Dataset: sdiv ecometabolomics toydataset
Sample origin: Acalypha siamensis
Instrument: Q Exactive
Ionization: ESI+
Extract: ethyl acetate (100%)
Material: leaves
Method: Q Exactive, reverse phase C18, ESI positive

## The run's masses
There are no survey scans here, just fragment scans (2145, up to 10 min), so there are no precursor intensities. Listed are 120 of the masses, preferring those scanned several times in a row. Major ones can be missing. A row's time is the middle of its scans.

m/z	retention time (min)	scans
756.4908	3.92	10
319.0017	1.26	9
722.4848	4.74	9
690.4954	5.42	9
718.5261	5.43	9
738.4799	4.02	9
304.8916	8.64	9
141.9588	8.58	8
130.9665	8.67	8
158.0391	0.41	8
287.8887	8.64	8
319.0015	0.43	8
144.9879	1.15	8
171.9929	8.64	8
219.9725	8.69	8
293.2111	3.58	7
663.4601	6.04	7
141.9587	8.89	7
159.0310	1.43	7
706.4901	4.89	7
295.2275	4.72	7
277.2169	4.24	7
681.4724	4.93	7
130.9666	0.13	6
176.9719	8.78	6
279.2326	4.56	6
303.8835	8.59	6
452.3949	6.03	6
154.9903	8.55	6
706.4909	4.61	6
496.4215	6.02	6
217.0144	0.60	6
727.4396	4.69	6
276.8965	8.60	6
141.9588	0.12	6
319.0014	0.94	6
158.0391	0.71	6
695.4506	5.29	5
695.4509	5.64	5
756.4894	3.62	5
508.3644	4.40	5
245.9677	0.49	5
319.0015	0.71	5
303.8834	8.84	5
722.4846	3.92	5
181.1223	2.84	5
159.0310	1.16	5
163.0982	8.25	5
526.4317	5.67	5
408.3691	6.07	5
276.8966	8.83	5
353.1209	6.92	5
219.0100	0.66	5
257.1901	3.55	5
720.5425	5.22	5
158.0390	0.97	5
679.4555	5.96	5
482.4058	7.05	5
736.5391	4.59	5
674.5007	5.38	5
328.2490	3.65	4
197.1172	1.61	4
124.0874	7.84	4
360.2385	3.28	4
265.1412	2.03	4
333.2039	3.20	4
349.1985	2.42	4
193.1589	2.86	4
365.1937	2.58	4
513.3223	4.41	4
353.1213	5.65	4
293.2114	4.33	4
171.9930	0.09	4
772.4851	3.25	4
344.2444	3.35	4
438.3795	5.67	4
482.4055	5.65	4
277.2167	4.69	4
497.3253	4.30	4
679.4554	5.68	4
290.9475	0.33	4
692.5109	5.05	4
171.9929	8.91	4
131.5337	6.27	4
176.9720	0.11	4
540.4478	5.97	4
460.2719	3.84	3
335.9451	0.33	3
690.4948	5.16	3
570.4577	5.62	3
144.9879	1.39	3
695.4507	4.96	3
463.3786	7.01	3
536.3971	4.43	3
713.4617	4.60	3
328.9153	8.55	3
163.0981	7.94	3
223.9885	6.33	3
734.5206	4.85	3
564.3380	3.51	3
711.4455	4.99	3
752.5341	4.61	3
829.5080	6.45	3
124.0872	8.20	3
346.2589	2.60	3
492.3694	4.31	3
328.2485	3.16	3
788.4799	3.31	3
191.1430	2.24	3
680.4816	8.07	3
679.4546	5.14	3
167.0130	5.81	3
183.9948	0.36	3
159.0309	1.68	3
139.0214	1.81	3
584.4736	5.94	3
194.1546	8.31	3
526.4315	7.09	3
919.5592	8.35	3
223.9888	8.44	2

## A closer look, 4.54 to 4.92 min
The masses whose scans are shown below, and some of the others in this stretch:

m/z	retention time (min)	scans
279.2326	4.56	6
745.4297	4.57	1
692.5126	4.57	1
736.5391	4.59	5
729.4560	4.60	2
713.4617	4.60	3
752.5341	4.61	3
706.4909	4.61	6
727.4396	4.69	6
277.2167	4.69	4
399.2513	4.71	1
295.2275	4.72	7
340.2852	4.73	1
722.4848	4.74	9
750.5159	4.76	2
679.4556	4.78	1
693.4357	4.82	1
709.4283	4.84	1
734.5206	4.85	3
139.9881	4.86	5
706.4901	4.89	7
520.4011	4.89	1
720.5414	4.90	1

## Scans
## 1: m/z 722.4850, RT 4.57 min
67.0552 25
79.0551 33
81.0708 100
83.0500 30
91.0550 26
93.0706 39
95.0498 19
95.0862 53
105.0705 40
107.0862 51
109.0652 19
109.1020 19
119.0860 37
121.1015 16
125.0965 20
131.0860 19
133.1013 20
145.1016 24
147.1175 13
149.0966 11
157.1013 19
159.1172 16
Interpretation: Likely formula C40H64O10 ([M+NH4]+, ion C40H68NO10+). Estimated probability 0.77.
Assigned peaks: 159.1172 C12H15+; 157.1013 C12H13+; 149.0966 C10H13O+; 147.1175 C11H15+; 145.1016 C11H13+; 133.1013 C10H13+; 131.0860 C10H11+; 125.0965 C8H13O+; 121.1015 C9H13+; 119.0860 C9H11+; 109.1020 C8H13+; 109.0652 C7H9O+; 107.0862 C8H11+; 105.0705 C8H9+; 95.0862 C7H11+; 95.0498 C6H7O+; 93.0706 C7H9+; 91.0550 C7H7+; 83.0500 C5H7O+; 81.0708 C6H9+; 79.0551 C6H7+; 67.0552 C5H7+

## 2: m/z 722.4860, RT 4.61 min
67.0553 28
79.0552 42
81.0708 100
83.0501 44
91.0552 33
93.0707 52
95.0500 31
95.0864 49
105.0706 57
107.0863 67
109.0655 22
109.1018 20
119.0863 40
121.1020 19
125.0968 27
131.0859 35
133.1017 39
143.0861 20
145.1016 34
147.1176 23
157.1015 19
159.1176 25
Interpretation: Likely formula C40H64O10 ([M+NH4]+, ion C40H68NO10+). Estimated probability 0.77.
Assigned peaks: 159.1176 C12H15+; 157.1015 C12H13+; 147.1176 C11H15+; 145.1016 C11H13+; 143.0861 C11H11+; 133.1017 C10H13+; 131.0859 C10H11+; 125.0968 C8H13O+; 121.1020 C9H13+; 119.0863 C9H11+; 109.1018 C8H13+; 109.0655 C7H9O+; 107.0863 C8H11+; 105.0706 C8H9+; 95.0864 C7H11+; 95.0500 C6H7O+; 93.0707 C7H9+; 91.0552 C7H7+; 83.0501 C5H7O+; 81.0708 C6H9+; 79.0552 C6H7+; 67.0553 C5H7+

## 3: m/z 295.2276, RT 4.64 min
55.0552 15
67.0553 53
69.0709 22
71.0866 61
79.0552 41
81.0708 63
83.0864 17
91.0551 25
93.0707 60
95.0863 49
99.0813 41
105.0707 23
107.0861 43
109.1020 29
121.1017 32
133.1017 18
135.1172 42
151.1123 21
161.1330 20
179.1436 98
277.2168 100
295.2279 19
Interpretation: Tentatively the lipid FA 18:3;O (C18H30O3, [M+H]+). Estimated probability 0.54.
Assigned peaks: 295.2279 precursor; 277.2168 C18H29O2+ (loss of H2O); 179.1436 C12H19O+; 161.1330 C12H17+; 151.1123 C10H15O+; 135.1172 C10H15+; 133.1017 C10H13+; 121.1017 C9H13+; 109.1020 C8H13+; 107.0861 C8H11+; 105.0707 C8H9+; 99.0813 C6H11O+; 95.0863 C7H11+; 93.0707 C7H9+; 91.0551 C7H7+; 83.0864 C6H11+; 81.0708 C6H9+; 79.0552 C6H7+; 71.0866 C5H11+; 69.0709 C5H9+; 67.0553 C5H7+; 55.0552 C4H7+

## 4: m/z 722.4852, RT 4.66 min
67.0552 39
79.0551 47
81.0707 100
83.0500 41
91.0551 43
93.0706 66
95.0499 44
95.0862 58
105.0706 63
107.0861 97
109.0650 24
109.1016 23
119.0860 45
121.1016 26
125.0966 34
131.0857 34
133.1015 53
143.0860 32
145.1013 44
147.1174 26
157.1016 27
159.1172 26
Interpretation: Likely formula C40H64O10 ([M+NH4]+, ion C40H68NO10+). Estimated probability 0.77.
Assigned peaks: 159.1172 C12H15+; 157.1016 C12H13+; 147.1174 C11H15+; 145.1013 C11H13+; 143.0860 C11H11+; 133.1015 C10H13+; 131.0857 C10H11+; 125.0966 C8H13O+; 121.1016 C9H13+; 119.0860 C9H11+; 109.1016 C8H13+; 109.0650 C7H9O+; 107.0861 C8H11+; 105.0706 C8H9+; 95.0862 C7H11+; 95.0499 C6H7O+; 93.0706 C7H9+; 91.0551 C7H7+; 83.0500 C5H7O+; 81.0707 C6H9+; 79.0551 C6H7+; 67.0552 C5H7+

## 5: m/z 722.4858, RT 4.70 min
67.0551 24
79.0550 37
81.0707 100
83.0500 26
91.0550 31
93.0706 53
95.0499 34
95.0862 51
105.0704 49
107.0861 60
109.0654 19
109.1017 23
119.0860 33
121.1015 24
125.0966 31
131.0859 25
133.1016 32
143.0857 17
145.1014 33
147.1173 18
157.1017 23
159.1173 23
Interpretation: Likely formula C40H64O10 ([M+NH4]+, ion C40H68NO10+). Estimated probability 0.77.
Assigned peaks: 159.1173 C12H15+; 157.1017 C12H13+; 147.1173 C11H15+; 145.1014 C11H13+; 143.0857 C11H11+; 133.1016 C10H13+; 131.0859 C10H11+; 125.0966 C8H13O+; 121.1015 C9H13+; 119.0860 C9H11+; 109.1017 C8H13+; 109.0654 C7H9O+; 107.0861 C8H11+; 105.0704 C8H9+; 95.0862 C7H11+; 95.0499 C6H7O+; 93.0706 C7H9+; 91.0550 C7H7+; 83.0500 C5H7O+; 81.0707 C6H9+; 79.0550 C6H7+; 67.0551 C5H7+

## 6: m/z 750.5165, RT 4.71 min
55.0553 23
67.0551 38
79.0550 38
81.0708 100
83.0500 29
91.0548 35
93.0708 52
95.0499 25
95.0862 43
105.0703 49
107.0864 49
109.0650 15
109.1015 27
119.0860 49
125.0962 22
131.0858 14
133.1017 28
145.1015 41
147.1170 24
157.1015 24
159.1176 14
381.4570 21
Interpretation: Ion formula probably C42H72NO10+. Estimated probability 0.76.
Assigned peaks: 159.1176 C12H15+; 157.1015 C12H13+; 147.1170 C11H15+; 145.1015 C11H13+; 133.1017 C10H13+; 131.0858 C10H11+; 125.0962 C8H13O+; 119.0860 C9H11+; 109.1015 C8H13+; 109.0650 C7H9O+; 107.0864 C8H11+; 105.0703 C8H9+; 95.0862 C7H11+; 95.0499 C6H7O+; 93.0708 C7H9+; 91.0548 C7H7+; 83.0500 C5H7O+; 81.0708 C6H9+; 79.0550 C6H7+; 67.0551 C5H7+; 55.0553 C4H7+

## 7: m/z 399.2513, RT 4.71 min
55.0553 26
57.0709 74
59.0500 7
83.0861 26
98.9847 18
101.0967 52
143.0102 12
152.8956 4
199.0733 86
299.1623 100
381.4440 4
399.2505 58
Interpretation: Neutral formula C18H39O7P ([M+H]+); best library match Tri(butoxyethyl)phosphate, SMILES CCCCOCCOP(=O)(OCCOCCCC)OCCOCCCC.
Assigned peaks: 399.2505 precursor; 299.1623 C12H28O6P+; 199.0733 C6H16O5P+; 143.0102 C2H8O5P+; 101.0967 C6H13O+; 98.9847 H4O4P+; 83.0861 C6H11+; 59.0500 C3H7O+; 57.0709 C4H9+; 55.0553 C4H7+

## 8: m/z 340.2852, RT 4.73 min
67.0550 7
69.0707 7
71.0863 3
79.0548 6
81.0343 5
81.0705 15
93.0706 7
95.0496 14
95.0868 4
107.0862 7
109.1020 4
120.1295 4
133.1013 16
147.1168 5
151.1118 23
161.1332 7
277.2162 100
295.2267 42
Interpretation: Ion formula C20H38NO3+; adduct and structure open. Estimated probability 1.00.
Possible structures for C20H34O3 [M+NH4]+ (probability): 11-(5-pentylfuran-2-yl)undecanoic acid, CCCCCc1ccc(CCCCCCCCCCC(=O)O)o1 38%; CCCc1oc(CCCCCCCCCCC(=O)O)c(C)c1C 5%; ethyl 9-(5-pentylfuran-2-yl)nonanoate, CCCCCc1ccc(CCCCCCCCC(=O)OCC)o1 4%; other 53%
Assigned peaks: 295.2267 C18H31O3+ (loss of C2H7N); 277.2162 C18H29O2+; 161.1332 C12H17+; 151.1118 C10H15O+; 147.1168 C11H15+; 133.1013 C10H13+; 109.1020 C8H13+; 107.0862 C8H11+; 95.0868 C7H11+; 95.0496 C6H7O+; 93.0706 C7H9+; 81.0705 C6H9+; 81.0343 C5H5O+; 79.0548 C6H7+; 69.0707 C5H9+; 67.0550 C5H7+

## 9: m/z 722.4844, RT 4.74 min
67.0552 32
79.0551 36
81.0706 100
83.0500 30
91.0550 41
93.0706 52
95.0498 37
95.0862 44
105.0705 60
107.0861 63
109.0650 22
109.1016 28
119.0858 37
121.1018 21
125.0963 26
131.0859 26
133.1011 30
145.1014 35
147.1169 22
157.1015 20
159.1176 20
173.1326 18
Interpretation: Likely formula C40H64O10 ([M+NH4]+, ion C40H68NO10+). Estimated probability 0.77.
Assigned peaks: 173.1326 C13H17+; 159.1176 C12H15+; 157.1015 C12H13+; 147.1169 C11H15+; 145.1014 C11H13+; 133.1011 C10H13+; 131.0859 C10H11+; 125.0963 C8H13O+; 121.1018 C9H13+; 119.0858 C9H11+; 109.1016 C8H13+; 109.0650 C7H9O+; 107.0861 C8H11+; 105.0705 C8H9+; 95.0862 C7H11+; 95.0498 C6H7O+; 93.0706 C7H9+; 91.0550 C7H7+; 83.0500 C5H7O+; 81.0706 C6H9+; 79.0551 C6H7+; 67.0552 C5H7+

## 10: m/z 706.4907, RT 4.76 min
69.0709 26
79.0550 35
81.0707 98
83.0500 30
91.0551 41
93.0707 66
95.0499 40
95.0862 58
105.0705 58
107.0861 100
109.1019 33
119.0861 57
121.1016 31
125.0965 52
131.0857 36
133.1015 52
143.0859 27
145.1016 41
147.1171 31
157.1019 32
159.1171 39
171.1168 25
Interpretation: Likely formula C40H64O9 ([M+NH4]+, ion C40H68NO9+). Estimated probability 0.77.
Assigned peaks: 171.1168 C13H15+; 159.1171 C12H15+; 157.1019 C12H13+; 147.1171 C11H15+; 145.1016 C11H13+; 143.0859 C11H11+; 133.1015 C10H13+; 131.0857 C10H11+; 125.0965 C8H13O+; 121.1016 C9H13+; 119.0861 C9H11+; 109.1019 C8H13+; 107.0861 C8H11+; 105.0705 C8H9+; 95.0862 C7H11+; 95.0499 C6H7O+; 93.0707 C7H9+; 91.0551 C7H7+; 83.0500 C5H7O+; 81.0707 C6H9+; 79.0550 C6H7+; 69.0709 C5H9+

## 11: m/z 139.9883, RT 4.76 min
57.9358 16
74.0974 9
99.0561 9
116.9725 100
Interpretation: Likely inorganic or metal-containing ion. This scan alone may not settle the call. Estimated probability 0.76.

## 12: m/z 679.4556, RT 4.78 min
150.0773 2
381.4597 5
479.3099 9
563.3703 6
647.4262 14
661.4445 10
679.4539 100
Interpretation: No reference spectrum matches. Formula candidates: C37H63N2O9+ 0.15. Mass differences fit H2O to 661.4445.

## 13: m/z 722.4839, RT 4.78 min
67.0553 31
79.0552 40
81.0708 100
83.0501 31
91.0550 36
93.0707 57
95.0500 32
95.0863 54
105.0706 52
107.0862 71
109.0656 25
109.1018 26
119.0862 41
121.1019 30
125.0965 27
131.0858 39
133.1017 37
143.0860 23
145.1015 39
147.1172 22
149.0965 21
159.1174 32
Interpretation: Likely formula C40H64O10 ([M+NH4]+, ion C40H68NO10+). Estimated probability 0.77.
Assigned peaks: 159.1174 C12H15+; 149.0965 C10H13O+; 147.1172 C11H15+; 145.1015 C11H13+; 143.0860 C11H11+; 133.1017 C10H13+; 131.0858 C10H11+; 125.0965 C8H13O+; 121.1019 C9H13+; 119.0862 C9H11+; 109.1018 C8H13+; 109.0656 C7H9O+; 107.0862 C8H11+; 105.0706 C8H9+; 95.0863 C7H11+; 95.0500 C6H7O+; 93.0707 C7H9+; 91.0550 C7H7+; 83.0501 C5H7O+; 81.0708 C6H9+; 79.0552 C6H7+; 67.0553 C5H7+

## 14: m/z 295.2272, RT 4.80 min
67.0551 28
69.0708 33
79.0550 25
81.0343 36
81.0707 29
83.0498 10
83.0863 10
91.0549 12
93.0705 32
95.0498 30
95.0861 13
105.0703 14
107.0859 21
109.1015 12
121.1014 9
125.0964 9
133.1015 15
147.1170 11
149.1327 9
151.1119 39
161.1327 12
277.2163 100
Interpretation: Tentatively the lipid FA 18:3;O (C18H30O3, [M+H]+). Estimated probability 0.56.
Assigned peaks: 277.2163 C18H29O2+ (loss of H2O); 161.1327 C12H17+; 151.1119 C10H15O+; 149.1327 C11H17+; 147.1170 C11H15+; 133.1015 C10H13+; 125.0964 C8H13O+; 121.1014 C9H13+; 109.1015 C8H13+; 107.0859 C8H11+; 105.0703 C8H9+; 95.0861 C7H11+; 95.0498 C6H7O+; 93.0705 C7H9+; 91.0549 C7H7+; 83.0863 C6H11+; 83.0498 C5H7O+; 81.0707 C6H9+; 81.0343 C5H5O+; 79.0550 C6H7+; 69.0708 C5H9+; 67.0551 C5H7+

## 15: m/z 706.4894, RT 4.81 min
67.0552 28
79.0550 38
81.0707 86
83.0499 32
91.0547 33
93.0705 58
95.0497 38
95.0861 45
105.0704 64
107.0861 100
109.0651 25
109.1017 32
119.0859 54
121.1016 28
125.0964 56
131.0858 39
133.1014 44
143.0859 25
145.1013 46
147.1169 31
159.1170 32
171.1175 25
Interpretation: Likely formula C40H64O9 ([M+NH4]+, ion C40H68NO9+). Estimated probability 0.77.
Assigned peaks: 171.1175 C13H15+; 159.1170 C12H15+; 147.1169 C11H15+; 145.1013 C11H13+; 143.0859 C11H11+; 133.1014 C10H13+; 131.0858 C10H11+; 125.0964 C8H13O+; 121.1016 C9H13+; 119.0859 C9H11+; 109.1017 C8H13+; 109.0651 C7H9O+; 107.0861 C8H11+; 105.0704 C8H9+; 95.0861 C7H11+; 95.0497 C6H7O+; 93.0705 C7H9+; 91.0547 C7H7+; 83.0499 C5H7O+; 81.0707 C6H9+; 79.0550 C6H7+; 67.0552 C5H7+

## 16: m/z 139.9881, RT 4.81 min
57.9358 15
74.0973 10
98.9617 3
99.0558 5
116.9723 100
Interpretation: Likely inorganic or metal-containing ion. This scan alone may not settle the call. Estimated probability 0.78.

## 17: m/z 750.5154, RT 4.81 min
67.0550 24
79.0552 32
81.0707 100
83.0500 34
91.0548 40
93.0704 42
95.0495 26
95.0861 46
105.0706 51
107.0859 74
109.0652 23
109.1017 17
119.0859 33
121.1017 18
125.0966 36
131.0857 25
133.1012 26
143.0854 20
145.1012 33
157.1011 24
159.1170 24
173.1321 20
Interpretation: Ion formula probably C42H72NO10+. Estimated probability 0.76.
Assigned peaks: 173.1321 C13H17+; 159.1170 C12H15+; 157.1011 C12H13+; 145.1012 C11H13+; 143.0854 C11H11+; 133.1012 C10H13+; 131.0857 C10H11+; 125.0966 C8H13O+; 121.1017 C9H13+; 119.0859 C9H11+; 109.1017 C8H13+; 109.0652 C7H9O+; 107.0859 C8H11+; 105.0706 C8H9+; 95.0861 C7H11+; 95.0495 C6H7O+; 93.0704 C7H9+; 91.0548 C7H7+; 83.0500 C5H7O+; 81.0707 C6H9+; 79.0552 C6H7+; 67.0550 C5H7+

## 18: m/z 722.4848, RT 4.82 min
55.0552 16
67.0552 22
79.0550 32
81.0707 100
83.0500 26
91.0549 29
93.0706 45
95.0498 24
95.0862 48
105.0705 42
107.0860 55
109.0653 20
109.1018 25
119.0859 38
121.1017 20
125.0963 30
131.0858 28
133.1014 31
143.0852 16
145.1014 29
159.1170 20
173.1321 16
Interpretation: Likely formula C40H64O10 ([M+NH4]+, ion C40H68NO10+). Estimated probability 0.77.
Assigned peaks: 173.1321 C13H17+; 159.1170 C12H15+; 145.1014 C11H13+; 143.0852 C11H11+; 133.1014 C10H13+; 131.0858 C10H11+; 125.0963 C8H13O+; 121.1017 C9H13+; 119.0859 C9H11+; 109.1018 C8H13+; 109.0653 C7H9O+; 107.0860 C8H11+; 105.0705 C8H9+; 95.0862 C7H11+; 95.0498 C6H7O+; 93.0706 C7H9+; 91.0549 C7H7+; 83.0500 C5H7O+; 81.0707 C6H9+; 79.0550 C6H7+; 67.0552 C5H7+; 55.0552 C4H7+

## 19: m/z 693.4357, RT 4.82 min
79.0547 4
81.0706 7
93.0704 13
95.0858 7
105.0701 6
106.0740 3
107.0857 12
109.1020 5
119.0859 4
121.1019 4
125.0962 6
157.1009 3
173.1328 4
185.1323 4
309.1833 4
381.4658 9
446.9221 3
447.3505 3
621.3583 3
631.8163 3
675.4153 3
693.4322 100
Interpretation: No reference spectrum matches. Formula: undetermined. Small ions: 173.1328 C13H17+, 157.1009 C12H13+, 121.1019 C9H13+, 119.0859 C9H11+, 109.1020 C8H13+, 107.0857 C8H11+, 105.0701 C8H9+, 95.0858 C7H11+, 93.0704 C7H9+, 81.0706 C6H9+, 79.0547 C6H7+.

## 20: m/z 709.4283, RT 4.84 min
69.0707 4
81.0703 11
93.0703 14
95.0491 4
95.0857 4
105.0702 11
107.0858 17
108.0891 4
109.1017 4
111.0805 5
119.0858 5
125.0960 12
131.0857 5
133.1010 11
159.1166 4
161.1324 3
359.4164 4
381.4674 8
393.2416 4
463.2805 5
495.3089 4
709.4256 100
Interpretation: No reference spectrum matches. Formula candidates: C49H57O4+ 0.09. Small ions: 161.1324 C12H17+, 159.1166 C12H15+, 133.1010 C10H13+, 131.0857 C10H11+, 119.0858 C9H11+, 109.1017 C8H13+, 107.0858 C8H11+, 105.0702 C8H9+, 95.0857 C7H11+, 93.0703 C7H9+, 81.0703 C6H9+, 69.0707 C5H9+.

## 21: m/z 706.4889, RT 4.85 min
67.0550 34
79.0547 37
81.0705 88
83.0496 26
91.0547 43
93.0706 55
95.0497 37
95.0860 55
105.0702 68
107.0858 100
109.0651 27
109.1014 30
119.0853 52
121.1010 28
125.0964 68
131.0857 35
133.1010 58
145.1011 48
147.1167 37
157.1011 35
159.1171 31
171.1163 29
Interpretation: Likely formula C40H64O9 ([M+NH4]+, ion C40H68NO9+). Estimated probability 0.77.
Assigned peaks: 159.1171 C12H15+; 157.1011 C12H13+; 147.1167 C11H15+; 145.1011 C11H13+; 133.1010 C10H13+; 131.0857 C10H11+; 125.0964 C8H13O+; 121.1010 C9H13+; 119.0853 C9H11+; 109.1014 C8H13+; 109.0651 C7H9O+; 107.0858 C8H11+; 105.0702 C8H9+; 95.0860 C7H11+; 95.0497 C6H7O+; 93.0706 C7H9+; 91.0547 C7H7+; 83.0496 C5H7O+; 81.0705 C6H9+; 79.0547 C6H7+; 67.0550 C5H7+

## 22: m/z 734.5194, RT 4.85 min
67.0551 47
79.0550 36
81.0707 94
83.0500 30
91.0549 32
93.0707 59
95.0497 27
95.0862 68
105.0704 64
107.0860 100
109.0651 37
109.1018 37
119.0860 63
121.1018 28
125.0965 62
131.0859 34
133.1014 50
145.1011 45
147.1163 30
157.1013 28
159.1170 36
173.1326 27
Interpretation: Likely formula C42H68O9 ([M+NH4]+, ion C42H72NO9+). Estimated probability 0.78.
Assigned peaks: 173.1326 C13H17+; 159.1170 C12H15+; 157.1013 C12H13+; 145.1011 C11H13+; 133.1014 C10H13+; 131.0859 C10H11+; 125.0965 C8H13O+; 121.1018 C9H13+; 119.0860 C9H11+; 109.1018 C8H13+; 109.0651 C7H9O+; 107.0860 C8H11+; 105.0704 C8H9+; 95.0862 C7H11+; 95.0497 C6H7O+; 93.0707 C7H9+; 91.0549 C7H7+; 83.0500 C5H7O+; 81.0707 C6H9+; 79.0550 C6H7+; 67.0551 C5H7+

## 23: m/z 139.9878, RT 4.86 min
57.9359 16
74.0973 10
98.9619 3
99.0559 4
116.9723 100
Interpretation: Likely inorganic or metal-containing ion. This scan alone may not settle the call. Estimated probability 0.74.

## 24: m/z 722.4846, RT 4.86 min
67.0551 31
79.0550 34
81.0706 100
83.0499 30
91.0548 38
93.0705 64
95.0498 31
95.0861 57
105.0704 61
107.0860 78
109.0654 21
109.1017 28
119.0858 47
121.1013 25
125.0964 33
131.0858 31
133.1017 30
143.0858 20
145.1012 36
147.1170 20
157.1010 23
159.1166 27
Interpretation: Likely formula C40H64O10 ([M+NH4]+, ion C40H68NO10+). Estimated probability 0.77.
Assigned peaks: 159.1166 C12H15+; 157.1010 C12H13+; 147.1170 C11H15+; 145.1012 C11H13+; 143.0858 C11H11+; 133.1017 C10H13+; 131.0858 C10H11+; 125.0964 C8H13O+; 121.1013 C9H13+; 119.0858 C9H11+; 109.1017 C8H13+; 109.0654 C7H9O+; 107.0860 C8H11+; 105.0704 C8H9+; 95.0861 C7H11+; 95.0498 C6H7O+; 93.0705 C7H9+; 91.0548 C7H7+; 83.0499 C5H7O+; 81.0706 C6H9+; 79.0550 C6H7+; 67.0551 C5H7+

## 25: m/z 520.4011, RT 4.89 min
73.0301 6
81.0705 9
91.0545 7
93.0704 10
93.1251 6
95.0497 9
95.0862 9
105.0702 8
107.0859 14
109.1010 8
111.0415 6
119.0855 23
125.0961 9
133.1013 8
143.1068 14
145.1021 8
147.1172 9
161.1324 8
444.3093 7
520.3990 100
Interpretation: Ion formula probably C31H54NO5+. Estimated probability 0.80.
Assigned peaks: 520.3990 precursor; 161.1324 C12H17+; 147.1172 C11H15+; 145.1021 C11H13+; 143.1068 C8H15O2+; 133.1013 C10H13+; 125.0961 C8H13O+; 119.0855 C9H11+; 109.1010 C8H13+; 107.0859 C8H11+; 105.0702 C8H9+; 95.0862 C7H11+; 95.0497 C6H7O+; 93.0704 C7H9+; 91.0545 C7H7+; 81.0705 C6H9+

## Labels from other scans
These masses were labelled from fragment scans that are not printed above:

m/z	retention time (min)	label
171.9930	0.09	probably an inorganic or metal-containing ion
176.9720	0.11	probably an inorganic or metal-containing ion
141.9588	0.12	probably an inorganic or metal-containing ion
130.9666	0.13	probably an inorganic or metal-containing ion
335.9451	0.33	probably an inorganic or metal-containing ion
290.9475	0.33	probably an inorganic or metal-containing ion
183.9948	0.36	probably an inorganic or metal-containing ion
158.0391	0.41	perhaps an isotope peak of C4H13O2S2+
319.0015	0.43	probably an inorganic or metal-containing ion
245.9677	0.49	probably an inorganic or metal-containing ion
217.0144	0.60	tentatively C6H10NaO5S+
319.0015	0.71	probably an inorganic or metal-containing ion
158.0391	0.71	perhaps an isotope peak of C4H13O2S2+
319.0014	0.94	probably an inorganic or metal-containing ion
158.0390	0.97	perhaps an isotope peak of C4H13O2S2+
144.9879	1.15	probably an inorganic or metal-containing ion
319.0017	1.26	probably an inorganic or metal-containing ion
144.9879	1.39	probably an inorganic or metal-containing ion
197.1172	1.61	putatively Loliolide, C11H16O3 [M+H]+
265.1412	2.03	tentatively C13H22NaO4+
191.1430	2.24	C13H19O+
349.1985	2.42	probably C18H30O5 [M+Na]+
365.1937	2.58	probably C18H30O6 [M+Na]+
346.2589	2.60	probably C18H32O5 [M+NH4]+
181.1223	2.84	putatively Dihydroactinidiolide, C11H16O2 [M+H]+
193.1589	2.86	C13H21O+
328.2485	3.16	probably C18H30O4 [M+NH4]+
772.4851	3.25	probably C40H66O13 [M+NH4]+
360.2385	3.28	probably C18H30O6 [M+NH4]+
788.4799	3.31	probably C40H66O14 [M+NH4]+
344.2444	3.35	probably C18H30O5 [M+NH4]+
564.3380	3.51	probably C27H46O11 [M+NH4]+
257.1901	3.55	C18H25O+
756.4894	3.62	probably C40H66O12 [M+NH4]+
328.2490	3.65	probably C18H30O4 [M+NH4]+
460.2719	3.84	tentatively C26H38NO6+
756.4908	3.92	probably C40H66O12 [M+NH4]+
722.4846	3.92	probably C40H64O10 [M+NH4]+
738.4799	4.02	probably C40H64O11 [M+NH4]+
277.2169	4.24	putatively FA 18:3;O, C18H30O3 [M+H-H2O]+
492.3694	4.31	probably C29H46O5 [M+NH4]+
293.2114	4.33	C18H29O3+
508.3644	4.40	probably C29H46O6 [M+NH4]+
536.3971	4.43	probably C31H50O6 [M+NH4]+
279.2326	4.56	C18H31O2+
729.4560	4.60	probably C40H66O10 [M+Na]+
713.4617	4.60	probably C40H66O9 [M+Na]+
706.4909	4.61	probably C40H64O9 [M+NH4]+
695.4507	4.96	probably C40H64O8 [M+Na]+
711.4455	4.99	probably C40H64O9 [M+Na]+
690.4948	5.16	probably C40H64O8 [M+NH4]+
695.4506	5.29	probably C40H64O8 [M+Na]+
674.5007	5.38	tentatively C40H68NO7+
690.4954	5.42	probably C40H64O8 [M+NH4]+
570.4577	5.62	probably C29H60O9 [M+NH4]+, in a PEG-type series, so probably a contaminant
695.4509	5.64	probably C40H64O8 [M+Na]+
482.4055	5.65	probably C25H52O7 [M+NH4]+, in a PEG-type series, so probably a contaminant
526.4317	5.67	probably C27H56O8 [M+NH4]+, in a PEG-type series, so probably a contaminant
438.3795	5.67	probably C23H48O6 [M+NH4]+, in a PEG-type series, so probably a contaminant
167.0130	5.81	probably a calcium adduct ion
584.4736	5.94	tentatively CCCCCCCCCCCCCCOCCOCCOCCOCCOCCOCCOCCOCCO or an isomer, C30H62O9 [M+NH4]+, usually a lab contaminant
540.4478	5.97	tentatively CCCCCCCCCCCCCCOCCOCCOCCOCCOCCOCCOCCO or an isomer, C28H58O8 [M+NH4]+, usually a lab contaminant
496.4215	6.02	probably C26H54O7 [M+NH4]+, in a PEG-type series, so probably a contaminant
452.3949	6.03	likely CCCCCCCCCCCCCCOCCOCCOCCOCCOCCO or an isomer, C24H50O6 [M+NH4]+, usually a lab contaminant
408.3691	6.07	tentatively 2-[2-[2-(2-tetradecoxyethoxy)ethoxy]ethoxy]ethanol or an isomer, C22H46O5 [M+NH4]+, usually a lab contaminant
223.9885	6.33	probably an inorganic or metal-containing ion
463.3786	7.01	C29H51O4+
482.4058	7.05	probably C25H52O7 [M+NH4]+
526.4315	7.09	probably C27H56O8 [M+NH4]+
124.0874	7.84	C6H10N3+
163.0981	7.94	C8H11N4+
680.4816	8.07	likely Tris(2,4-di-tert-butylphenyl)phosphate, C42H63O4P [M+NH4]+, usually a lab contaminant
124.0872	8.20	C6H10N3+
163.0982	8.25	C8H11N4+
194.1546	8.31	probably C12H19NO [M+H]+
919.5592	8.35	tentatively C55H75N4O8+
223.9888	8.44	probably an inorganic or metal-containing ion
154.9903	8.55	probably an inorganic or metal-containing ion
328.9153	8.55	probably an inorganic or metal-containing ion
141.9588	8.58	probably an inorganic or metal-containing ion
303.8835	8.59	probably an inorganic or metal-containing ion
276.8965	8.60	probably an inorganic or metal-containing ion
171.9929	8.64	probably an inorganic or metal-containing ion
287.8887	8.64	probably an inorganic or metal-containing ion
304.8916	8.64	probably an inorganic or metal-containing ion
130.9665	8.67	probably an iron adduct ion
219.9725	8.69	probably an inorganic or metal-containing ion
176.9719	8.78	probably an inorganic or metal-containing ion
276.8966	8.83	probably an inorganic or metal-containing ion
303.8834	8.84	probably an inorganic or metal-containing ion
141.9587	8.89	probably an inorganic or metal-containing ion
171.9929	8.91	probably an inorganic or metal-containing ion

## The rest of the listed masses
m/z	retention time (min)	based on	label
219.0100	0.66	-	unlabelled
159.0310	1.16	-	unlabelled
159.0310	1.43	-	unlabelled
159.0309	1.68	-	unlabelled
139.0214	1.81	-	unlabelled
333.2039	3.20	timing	probably [M+Na]+ of the molecule that gives 328.2485 (C18H30O4)
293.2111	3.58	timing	probably [M+H-H2O]+ of the molecule that gives 328.2490 (C18H30O4)
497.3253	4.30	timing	probably [M+Na]+ of the molecule that gives 492.3694 (C29H46O5)
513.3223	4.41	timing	probably [M+Na]+ of the molecule that gives 508.3644 (C29H46O6)
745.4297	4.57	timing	probably [M+K]+ of the molecule that gives 729.4560 (C40H66O10)
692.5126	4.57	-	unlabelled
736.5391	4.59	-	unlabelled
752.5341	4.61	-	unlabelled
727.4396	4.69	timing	probably [M+Na]+ of the molecule that gives 722.4848 (C40H64O10)
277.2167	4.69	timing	probably [M+H-H2O]+ of the molecule that gives 295.2275 (tentatively FA 18:3;O)
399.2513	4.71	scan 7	putatively Tri(butoxyethyl)phosphate, C18H39O7P [M+H]+, usually a lab contaminant
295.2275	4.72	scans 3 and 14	tentatively FA 18:3;O, C18H30O3 [M+H]+
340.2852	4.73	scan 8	C20H38NO3+
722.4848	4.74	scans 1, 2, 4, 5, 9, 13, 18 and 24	probably C40H64O10 [M+NH4]+
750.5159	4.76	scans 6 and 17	tentatively C42H72NO10+
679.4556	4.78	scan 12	unlabelled
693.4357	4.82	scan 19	unlabelled
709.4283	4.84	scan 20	unlabelled
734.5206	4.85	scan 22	probably C42H68O9 [M+NH4]+
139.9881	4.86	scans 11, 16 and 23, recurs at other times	probably an inorganic or metal-containing ion (perhaps background, or a peak's tail)
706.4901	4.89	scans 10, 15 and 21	probably C40H64O9 [M+NH4]+
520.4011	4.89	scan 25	tentatively C31H54NO5+
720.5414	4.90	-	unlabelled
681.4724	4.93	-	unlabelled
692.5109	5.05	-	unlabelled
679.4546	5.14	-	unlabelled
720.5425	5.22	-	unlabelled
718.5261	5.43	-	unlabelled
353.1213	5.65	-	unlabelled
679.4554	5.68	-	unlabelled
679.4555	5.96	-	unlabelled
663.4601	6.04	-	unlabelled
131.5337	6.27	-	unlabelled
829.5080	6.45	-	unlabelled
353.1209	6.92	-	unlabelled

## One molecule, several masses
- At 3.16 min, 2 masses probably come from one molecule, C18H30O4: 328.2485 [M+NH4]+ and 333.2039 [M+Na]+.
- At 3.65 min, 2 masses probably come from one molecule, C18H30O4: 328.2490 [M+NH4]+ and 293.2111 [M+H-H2O]+.
- At 4.31 min, 2 masses probably come from one molecule, C29H46O5: 492.3694 [M+NH4]+ and 497.3253 [M+Na]+.
- At 4.40 min, 2 masses probably come from one molecule, C29H46O6: 508.3644 [M+NH4]+ and 513.3223 [M+Na]+.
- At 4.60 min, 2 masses probably come from one molecule, C40H66O10: 729.4560 [M+Na]+ and 745.4297 [M+K]+.
- At 4.72 min, 2 masses probably come from one molecule, tentatively FA 18:3;O (C18H30O3): 295.2275 [M+H]+ and 277.2167 [M+H-H2O]+.
- At 4.74 min, 2 masses probably come from one molecule, C40H64O10: 722.4848 [M+NH4]+ and 727.4396 [M+Na]+.